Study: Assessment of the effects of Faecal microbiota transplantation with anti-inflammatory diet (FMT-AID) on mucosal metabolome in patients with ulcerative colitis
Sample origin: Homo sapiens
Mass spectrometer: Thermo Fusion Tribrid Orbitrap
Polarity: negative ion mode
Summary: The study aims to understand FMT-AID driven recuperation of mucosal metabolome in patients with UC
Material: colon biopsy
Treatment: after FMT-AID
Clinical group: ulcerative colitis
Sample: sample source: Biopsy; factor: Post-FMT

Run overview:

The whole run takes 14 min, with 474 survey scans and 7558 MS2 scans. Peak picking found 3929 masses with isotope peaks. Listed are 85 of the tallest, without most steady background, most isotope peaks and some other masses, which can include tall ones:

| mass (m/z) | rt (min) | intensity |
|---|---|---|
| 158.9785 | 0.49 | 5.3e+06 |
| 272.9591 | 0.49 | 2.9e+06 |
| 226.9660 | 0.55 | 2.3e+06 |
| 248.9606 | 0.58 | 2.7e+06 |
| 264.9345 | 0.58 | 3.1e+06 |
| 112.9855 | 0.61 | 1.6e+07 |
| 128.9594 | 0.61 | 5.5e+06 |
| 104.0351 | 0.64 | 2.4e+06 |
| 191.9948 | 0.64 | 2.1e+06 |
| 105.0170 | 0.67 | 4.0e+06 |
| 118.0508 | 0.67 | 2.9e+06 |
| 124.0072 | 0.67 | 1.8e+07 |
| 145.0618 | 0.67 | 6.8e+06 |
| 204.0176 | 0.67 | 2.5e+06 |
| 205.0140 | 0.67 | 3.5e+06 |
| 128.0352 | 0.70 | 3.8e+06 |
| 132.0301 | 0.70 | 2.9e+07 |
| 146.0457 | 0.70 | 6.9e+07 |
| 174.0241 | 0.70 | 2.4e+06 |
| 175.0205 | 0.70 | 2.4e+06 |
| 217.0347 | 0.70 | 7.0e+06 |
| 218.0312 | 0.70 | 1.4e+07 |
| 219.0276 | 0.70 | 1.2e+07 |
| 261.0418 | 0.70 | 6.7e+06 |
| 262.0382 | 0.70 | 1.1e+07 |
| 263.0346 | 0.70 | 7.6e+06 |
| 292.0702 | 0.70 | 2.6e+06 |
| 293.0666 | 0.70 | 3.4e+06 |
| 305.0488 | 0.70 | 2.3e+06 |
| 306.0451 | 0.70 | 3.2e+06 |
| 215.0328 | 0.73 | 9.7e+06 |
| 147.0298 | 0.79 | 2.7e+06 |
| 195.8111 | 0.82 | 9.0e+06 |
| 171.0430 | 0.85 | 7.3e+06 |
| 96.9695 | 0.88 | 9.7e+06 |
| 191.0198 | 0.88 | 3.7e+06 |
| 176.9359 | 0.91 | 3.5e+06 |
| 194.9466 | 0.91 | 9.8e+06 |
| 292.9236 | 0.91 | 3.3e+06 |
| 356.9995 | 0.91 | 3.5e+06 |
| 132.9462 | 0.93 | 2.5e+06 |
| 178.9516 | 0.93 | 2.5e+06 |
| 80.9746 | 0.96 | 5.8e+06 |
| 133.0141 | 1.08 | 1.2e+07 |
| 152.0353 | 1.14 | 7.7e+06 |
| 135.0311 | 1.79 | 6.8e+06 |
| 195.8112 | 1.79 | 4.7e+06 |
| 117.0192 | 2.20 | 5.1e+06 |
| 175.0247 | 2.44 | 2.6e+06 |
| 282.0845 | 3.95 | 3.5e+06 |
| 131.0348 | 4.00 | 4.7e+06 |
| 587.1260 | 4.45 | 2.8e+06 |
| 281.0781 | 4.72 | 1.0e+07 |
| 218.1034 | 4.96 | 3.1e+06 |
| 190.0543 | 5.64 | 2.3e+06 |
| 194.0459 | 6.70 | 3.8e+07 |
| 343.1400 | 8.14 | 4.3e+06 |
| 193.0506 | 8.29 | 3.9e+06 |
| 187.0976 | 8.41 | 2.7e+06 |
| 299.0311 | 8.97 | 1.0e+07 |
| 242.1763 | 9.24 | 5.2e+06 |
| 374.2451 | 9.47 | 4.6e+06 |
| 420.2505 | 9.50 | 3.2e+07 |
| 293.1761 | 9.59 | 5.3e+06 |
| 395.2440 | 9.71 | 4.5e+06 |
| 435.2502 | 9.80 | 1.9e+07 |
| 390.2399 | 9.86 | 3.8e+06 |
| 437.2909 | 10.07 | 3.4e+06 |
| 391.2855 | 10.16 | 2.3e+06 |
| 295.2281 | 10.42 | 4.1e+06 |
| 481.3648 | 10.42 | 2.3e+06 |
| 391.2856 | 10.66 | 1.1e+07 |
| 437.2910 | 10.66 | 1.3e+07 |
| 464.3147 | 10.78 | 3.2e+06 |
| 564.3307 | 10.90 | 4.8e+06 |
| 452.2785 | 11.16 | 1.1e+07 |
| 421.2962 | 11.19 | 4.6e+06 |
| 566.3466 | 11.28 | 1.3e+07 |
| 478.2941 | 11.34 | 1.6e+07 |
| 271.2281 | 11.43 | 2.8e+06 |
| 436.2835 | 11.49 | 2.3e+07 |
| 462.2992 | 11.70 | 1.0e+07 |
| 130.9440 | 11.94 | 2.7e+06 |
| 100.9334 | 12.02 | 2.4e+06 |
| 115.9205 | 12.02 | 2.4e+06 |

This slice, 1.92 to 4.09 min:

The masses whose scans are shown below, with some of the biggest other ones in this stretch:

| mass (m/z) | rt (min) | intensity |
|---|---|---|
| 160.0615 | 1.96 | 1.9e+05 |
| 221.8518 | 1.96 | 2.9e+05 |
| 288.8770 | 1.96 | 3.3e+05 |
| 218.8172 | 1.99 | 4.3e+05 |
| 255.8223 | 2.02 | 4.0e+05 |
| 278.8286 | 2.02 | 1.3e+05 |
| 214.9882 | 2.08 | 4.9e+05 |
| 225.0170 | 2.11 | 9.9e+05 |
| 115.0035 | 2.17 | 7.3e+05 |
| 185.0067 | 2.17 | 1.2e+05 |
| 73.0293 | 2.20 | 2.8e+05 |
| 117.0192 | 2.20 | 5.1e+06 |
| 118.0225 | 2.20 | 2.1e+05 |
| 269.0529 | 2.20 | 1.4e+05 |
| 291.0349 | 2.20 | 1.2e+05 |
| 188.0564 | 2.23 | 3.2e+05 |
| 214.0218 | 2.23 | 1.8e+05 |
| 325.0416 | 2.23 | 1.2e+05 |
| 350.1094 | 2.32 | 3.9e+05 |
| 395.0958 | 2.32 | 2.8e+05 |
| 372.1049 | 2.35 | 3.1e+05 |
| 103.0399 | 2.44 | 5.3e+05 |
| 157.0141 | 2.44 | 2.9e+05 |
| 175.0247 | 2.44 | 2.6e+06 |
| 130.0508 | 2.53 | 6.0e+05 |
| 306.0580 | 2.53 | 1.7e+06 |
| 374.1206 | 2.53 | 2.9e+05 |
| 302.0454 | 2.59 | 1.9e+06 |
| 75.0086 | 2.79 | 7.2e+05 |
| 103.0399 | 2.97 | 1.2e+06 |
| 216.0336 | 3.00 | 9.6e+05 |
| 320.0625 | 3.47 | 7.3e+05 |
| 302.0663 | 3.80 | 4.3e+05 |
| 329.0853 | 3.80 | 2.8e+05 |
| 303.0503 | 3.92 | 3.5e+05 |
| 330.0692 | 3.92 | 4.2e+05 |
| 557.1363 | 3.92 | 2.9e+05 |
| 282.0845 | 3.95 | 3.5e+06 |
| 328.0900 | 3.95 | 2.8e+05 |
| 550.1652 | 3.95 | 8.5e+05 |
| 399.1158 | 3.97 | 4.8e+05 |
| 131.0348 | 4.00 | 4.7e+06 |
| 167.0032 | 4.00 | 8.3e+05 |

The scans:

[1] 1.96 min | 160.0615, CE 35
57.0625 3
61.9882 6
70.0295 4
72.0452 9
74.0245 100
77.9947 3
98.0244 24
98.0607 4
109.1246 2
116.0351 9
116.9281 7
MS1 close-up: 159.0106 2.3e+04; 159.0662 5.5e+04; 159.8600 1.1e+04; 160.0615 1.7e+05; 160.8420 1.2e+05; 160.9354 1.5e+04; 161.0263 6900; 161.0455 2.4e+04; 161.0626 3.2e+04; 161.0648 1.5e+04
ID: Likely formula C6H11NO4 ([M-H]-, ion C6H10NO4-). Estimated probability 1.00. Likely class: Carboxylic acids and derivatives.
Ranked candidates for C6H11NO4 [M-H]-: N-acetyl-threonine, CC(=O)NC(C(=O)O)C(C)O 0.26 | 3-hydroxybutyroyl glycine, CC(O)CC(=O)NCC(=O)O 0.05 | other 0.69
Peaks: 72.0452: C3H6NO- (C3H4O3 lost) | 74.0245: C2H4NO2- (C4H6O2 lost) | 98.0244: C4H4NO2- (C2H6O2 lost) | 98.0607: C5H8NO- (CH2O3 lost) | 116.0351: C4H6NO3- (C2H4O lost)

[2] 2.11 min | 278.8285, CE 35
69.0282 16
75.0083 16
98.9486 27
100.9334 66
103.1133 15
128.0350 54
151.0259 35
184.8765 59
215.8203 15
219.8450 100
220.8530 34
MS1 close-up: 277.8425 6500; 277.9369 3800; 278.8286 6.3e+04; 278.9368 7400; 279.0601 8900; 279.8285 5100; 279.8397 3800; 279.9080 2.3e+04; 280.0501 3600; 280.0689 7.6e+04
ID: Likely inorganic or metal-containing ion. Estimated probability 0.65.

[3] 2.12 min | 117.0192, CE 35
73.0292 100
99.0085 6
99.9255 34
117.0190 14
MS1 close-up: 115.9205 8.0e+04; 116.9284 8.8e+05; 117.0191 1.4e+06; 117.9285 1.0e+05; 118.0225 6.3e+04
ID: Likely Succinic acid, O=C(O)CCC(=O)O (C4H6O4, [M-H]-). Estimated probability 0.75.
Ranked candidates for C4H6O4 [M-H]-: Succinic acid, O=C(O)CCC(=O)O 0.75 | other 0.25
Peaks: 73.0292: C3H5O2- (CO2 lost) | 99.0085: C4H3O3- (H2O lost) | 117.0190: precursor

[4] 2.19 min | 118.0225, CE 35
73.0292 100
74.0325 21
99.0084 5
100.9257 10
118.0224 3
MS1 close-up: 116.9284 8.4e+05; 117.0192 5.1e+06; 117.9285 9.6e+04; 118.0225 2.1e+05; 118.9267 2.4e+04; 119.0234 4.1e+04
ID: No formula scored well. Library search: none.

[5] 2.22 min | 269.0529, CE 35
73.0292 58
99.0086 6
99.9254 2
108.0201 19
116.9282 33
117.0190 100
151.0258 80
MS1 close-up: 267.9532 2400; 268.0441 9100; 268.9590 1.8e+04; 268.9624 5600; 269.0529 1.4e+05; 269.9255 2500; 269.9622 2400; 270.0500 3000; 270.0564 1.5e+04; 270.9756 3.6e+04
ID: Ion C9H9N4O6-; neutral C9H10N4O6, RDBE 7; structure open.
Peaks: 73.0292: C3H5O2- | 99.0086: C4H3O3- | 108.0201: C4H2N3O- | 117.0190: C4H5O4- | 151.0258: C5H3N4O2-

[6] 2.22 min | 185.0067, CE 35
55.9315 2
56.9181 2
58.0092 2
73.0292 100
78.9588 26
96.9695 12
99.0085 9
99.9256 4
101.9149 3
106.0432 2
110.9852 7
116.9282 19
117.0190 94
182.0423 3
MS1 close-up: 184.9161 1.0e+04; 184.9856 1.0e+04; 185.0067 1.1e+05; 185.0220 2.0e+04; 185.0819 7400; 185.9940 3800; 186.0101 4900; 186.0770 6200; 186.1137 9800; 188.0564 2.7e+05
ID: Comes out with scan 3, and the two masses fit one molecule, C4H6O4, as [M-H]- there and [M-H+HCOONa]- here. [M-H+HCOONa]- of C4H6O4; best candidate, uncertain: Succinic acid, O=C(O)CCC(=O)O. Another ion of the same compound would help confirm this. Estimated probability 0.67.
Peaks: 73.0292: C3H5O2- | 99.0085: C4H3O3- (CH3NaO3 lost) | 117.0190: C4H5O4- (CHNaO2 lost)

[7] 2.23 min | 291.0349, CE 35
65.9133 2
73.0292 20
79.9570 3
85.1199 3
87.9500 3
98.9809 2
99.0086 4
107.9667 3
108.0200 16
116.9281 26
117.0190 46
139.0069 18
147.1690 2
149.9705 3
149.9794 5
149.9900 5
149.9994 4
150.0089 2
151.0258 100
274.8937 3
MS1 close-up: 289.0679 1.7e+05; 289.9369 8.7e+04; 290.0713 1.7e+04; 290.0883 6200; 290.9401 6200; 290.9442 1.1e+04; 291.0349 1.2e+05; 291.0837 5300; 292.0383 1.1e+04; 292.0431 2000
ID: No formula scored well. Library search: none.

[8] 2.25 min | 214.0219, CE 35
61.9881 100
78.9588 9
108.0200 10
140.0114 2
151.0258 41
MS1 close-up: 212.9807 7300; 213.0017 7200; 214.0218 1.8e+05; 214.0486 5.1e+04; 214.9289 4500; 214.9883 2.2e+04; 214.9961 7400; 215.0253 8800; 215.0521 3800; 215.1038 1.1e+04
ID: Tentative composition C5H4N5O5-. Estimated probability 0.78.
Peaks: 108.0200: C4H2N3O-

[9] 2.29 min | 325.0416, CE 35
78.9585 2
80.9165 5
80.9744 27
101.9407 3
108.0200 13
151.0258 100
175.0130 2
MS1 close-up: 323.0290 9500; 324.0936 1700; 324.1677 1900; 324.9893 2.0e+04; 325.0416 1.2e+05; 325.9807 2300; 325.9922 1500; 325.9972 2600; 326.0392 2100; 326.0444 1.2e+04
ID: Composition C10H6N8NaO4-; not identified further. Another ion of the same compound would help confirm this. Estimated probability 0.93.
Peaks: 108.0200: C4H2N3O- | 151.0258: C5H3N4O2-

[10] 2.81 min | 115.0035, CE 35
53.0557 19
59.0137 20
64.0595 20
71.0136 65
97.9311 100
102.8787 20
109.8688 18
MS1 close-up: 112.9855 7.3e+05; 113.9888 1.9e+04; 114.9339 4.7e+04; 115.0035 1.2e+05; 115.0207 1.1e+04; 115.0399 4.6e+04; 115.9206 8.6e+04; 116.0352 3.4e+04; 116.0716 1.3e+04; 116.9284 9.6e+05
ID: Likely Fumaric acid, O=C(O)C=CC(=O)O (C4H4O4, [M-H]-). Much of the strong signal is not assigned to this ion.

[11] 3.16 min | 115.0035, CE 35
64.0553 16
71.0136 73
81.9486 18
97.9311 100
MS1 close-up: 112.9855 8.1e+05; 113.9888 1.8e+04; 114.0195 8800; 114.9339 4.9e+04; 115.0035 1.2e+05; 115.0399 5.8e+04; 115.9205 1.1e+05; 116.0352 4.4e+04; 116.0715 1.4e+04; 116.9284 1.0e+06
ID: Composition C4H3O4-; not identified further. A better scan would help confirm this. The spectrum may be mixed.

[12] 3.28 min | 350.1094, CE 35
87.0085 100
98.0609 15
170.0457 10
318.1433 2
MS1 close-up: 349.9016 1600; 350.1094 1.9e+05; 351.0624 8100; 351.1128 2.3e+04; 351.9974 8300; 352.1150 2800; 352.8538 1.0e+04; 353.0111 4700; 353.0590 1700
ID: Likely formula C13H21NO10 ([M-H]-, ion C13H20NO10-). Estimated probability 0.95. Likely class: Organooxygen compounds.
Ranked candidates for C13H21NO10 [M-H]-: N-Acetyl-9-O-acetylneuraminic acid, CC(=O)NC1C(O)CC(O)(C(=O)O)OC1C(O)C(O)COC(C)=O 0.47 | 7-O-Acetyl-N-acetylneuraminic acid, CC(=O)NC1C(O)CC(O)(C(=O)O)OC1C(OC(C)=O)C(O)CO 0.10 | CC(=O)NC(C(O)CC(=O)C(=O)O)C(O)C(O)C(O)COC(C)=O 0.05 | CC(=O)NC1C(O)CC(O)(C(=O)O)OC1C(O)C(CO)OC(C)=O 0.04 | CC(=O)NC1C(OC(C)=O)CC(O)(C(=O)O)OC1C(O)C(O)CO 0.03 | other 0.31
Peaks: 87.0085: C3H3O3- | 98.0609: C5H8NO- | 170.0457: C7H8NO4-

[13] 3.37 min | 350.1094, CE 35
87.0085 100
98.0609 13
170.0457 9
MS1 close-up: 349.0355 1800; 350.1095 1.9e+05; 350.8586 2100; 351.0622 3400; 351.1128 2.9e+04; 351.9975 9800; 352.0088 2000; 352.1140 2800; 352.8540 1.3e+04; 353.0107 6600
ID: Likely formula C13H21NO10 ([M-H]-, ion C13H20NO10-). Estimated probability 0.96. Likely class: Organooxygen compounds.
Ranked candidates for C13H21NO10 [M-H]-: N-Acetyl-9-O-acetylneuraminic acid, CC(=O)NC1C(O)CC(O)(C(=O)O)OC1C(O)C(O)COC(C)=O 0.47 | 7-O-Acetyl-N-acetylneuraminic acid, CC(=O)NC1C(O)CC(O)(C(=O)O)OC1C(OC(C)=O)C(O)CO 0.10 | CC(=O)NC(C(O)CC(=O)C(=O)O)C(O)C(O)C(O)COC(C)=O 0.05 | CC(=O)NC1C(O)CC(O)(C(=O)O)OC1C(O)C(CO)OC(C)=O 0.04 | CC(=O)NC1C(OC(C)=O)CC(O)(C(=O)O)OC1C(O)C(O)CO 0.03 | other 0.31
Peaks: 87.0085: C3H3O3- | 98.0609: C5H8NO- | 170.0457: C7H8NO4-

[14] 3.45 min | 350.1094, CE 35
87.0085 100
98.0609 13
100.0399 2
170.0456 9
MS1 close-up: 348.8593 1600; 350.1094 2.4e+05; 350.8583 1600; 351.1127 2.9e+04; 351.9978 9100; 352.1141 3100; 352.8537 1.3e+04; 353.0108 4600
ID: Likely formula C13H21NO10 ([M-H]-, ion C13H20NO10-). Estimated probability 0.96. Likely class: Organooxygen compounds.
Ranked candidates for C13H21NO10 [M-H]-: N-Acetyl-9-O-acetylneuraminic acid, CC(=O)NC1C(O)CC(O)(C(=O)O)OC1C(O)C(O)COC(C)=O 0.47 | 7-O-Acetyl-N-acetylneuraminic acid, CC(=O)NC1C(O)CC(O)(C(=O)O)OC1C(OC(C)=O)C(O)CO 0.10 | CC(=O)NC(C(O)CC(=O)C(=O)O)C(O)C(O)C(O)COC(C)=O 0.05 | CC(=O)NC1C(O)CC(O)(C(=O)O)OC1C(O)C(CO)OC(C)=O 0.04 | CC(=O)NC1C(OC(C)=O)CC(O)(C(=O)O)OC1C(O)C(O)CO 0.03 | other 0.31
Peaks: 87.0085: C3H3O3- | 98.0609: C5H8NO- | 170.0456: C7H8NO4-

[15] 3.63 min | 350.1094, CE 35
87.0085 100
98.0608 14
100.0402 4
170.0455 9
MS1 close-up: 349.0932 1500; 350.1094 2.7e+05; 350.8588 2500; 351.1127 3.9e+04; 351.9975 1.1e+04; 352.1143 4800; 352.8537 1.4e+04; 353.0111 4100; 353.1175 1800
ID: Likely formula C13H21NO10 ([M-H]-, ion C13H20NO10-). Estimated probability 0.96. Likely class: Organooxygen compounds.
Ranked candidates for C13H21NO10 [M-H]-: N-Acetyl-9-O-acetylneuraminic acid, CC(=O)NC1C(O)CC(O)(C(=O)O)OC1C(O)C(O)COC(C)=O 0.47 | 7-O-Acetyl-N-acetylneuraminic acid, CC(=O)NC1C(O)CC(O)(C(=O)O)OC1C(OC(C)=O)C(O)CO 0.10 | CC(=O)NC(C(O)CC(=O)C(=O)O)C(O)C(O)C(O)COC(C)=O 0.05 | CC(=O)NC1C(O)CC(O)(C(=O)O)OC1C(O)C(CO)OC(C)=O 0.04 | CC(=O)NC1C(OC(C)=O)CC(O)(C(=O)O)OC1C(O)C(O)CO 0.03 | other 0.31
Peaks: 87.0085: C3H3O3- | 98.0608: C5H8NO- | 100.0402: C4H6NO2- | 170.0455: C7H8NO4-

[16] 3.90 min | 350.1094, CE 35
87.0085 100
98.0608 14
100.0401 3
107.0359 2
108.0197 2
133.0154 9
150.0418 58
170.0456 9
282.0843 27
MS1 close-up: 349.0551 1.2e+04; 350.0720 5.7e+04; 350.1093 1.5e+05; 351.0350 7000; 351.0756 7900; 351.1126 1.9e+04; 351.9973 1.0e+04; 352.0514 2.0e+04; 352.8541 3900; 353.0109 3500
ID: No formula scored well. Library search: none.

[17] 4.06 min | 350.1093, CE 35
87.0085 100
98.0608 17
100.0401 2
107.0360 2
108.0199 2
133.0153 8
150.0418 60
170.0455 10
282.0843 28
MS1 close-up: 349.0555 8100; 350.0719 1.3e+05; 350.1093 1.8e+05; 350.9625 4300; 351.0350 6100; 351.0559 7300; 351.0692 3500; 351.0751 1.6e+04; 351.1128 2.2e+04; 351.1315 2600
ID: No formula scored well. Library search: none.

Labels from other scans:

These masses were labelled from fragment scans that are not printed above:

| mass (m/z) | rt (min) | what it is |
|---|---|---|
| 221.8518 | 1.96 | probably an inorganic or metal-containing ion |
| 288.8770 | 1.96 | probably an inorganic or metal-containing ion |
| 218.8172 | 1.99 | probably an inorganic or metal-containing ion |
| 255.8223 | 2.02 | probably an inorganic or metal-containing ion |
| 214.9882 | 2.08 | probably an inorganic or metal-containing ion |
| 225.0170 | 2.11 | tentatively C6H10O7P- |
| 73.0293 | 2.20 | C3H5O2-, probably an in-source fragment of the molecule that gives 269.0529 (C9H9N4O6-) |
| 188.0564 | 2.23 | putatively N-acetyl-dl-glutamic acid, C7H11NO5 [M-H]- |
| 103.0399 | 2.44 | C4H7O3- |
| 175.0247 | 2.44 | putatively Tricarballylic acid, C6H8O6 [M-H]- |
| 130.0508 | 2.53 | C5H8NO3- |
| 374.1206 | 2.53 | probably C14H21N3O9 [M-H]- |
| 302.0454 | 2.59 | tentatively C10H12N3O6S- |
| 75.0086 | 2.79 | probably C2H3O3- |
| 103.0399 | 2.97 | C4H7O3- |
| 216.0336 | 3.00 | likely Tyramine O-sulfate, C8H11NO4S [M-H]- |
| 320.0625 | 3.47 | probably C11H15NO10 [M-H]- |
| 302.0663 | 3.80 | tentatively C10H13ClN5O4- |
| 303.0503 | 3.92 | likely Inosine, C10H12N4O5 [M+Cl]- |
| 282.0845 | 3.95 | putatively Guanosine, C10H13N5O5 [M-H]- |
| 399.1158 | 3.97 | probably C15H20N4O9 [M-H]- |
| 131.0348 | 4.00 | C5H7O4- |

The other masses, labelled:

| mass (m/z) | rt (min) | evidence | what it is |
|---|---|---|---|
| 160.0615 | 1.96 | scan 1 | probably C6H11NO4 [M-H]- |
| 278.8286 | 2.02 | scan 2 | probably an inorganic or metal-containing ion |
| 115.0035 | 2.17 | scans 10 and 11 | likely Fumaric acid, C4H4O4 [M-H]- (the spectrum may be mixed) |
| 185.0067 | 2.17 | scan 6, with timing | probably [M-H+HCOONa]- of the molecule that gives 117.0192 (likely Succinic acid) |
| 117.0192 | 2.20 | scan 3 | likely Succinic acid, C4H6O4 [M-H]- |
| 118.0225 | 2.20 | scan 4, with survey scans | probably an isotope peak of 117.0192 |
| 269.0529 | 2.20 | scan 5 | C9H9N4O6- |
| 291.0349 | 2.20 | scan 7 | unlabelled |
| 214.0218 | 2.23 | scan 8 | tentatively C5H4N5O5- |
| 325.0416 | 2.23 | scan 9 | probably C10H6N8NaO4- |
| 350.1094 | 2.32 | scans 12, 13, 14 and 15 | probably C13H21NO10 [M-H]- |
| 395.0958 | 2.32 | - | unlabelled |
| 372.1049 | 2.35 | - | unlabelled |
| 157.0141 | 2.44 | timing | probably [M-H-H2O]- of the molecule that gives 175.0247 (putatively Tricarballylic acid) |
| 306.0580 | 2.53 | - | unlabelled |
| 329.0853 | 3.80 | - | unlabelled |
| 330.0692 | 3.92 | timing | probably [M+NO3]- of the molecule that gives 303.0503 (likely Inosine) |
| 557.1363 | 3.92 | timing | probably [2M+Na-2H]- of the molecule that gives 303.0503 (likely Inosine) |
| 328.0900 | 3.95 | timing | probably [M+HCOO]- of the molecule that gives 282.0845 (putatively Guanosine) |
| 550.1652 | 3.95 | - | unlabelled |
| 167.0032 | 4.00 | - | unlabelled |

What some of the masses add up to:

- At 2.20 min, 2 masses probably come from one molecule, likely Succinic acid (C4H6O4): 117.0192 [M-H]- and 185.0067 [M-H+HCOONa]-.
- At 2.44 min, 2 masses probably come from one molecule, putatively Tricarballylic acid (C6H8O6): 175.0247 [M-H]- and 157.0141 [M-H-H2O]-.
- At 3.92 min, 3 masses probably come from one molecule, likely Inosine (C10H12N4O5): 303.0503 [M+Cl]-, 330.0692 [M+NO3]- and 557.1363 [2M+Na-2H]-.
- At 3.95 min, 2 masses probably come from one molecule, putatively Guanosine (C10H13N5O5): 282.0845 [M-H]- and 328.0900 [M+HCOO]-.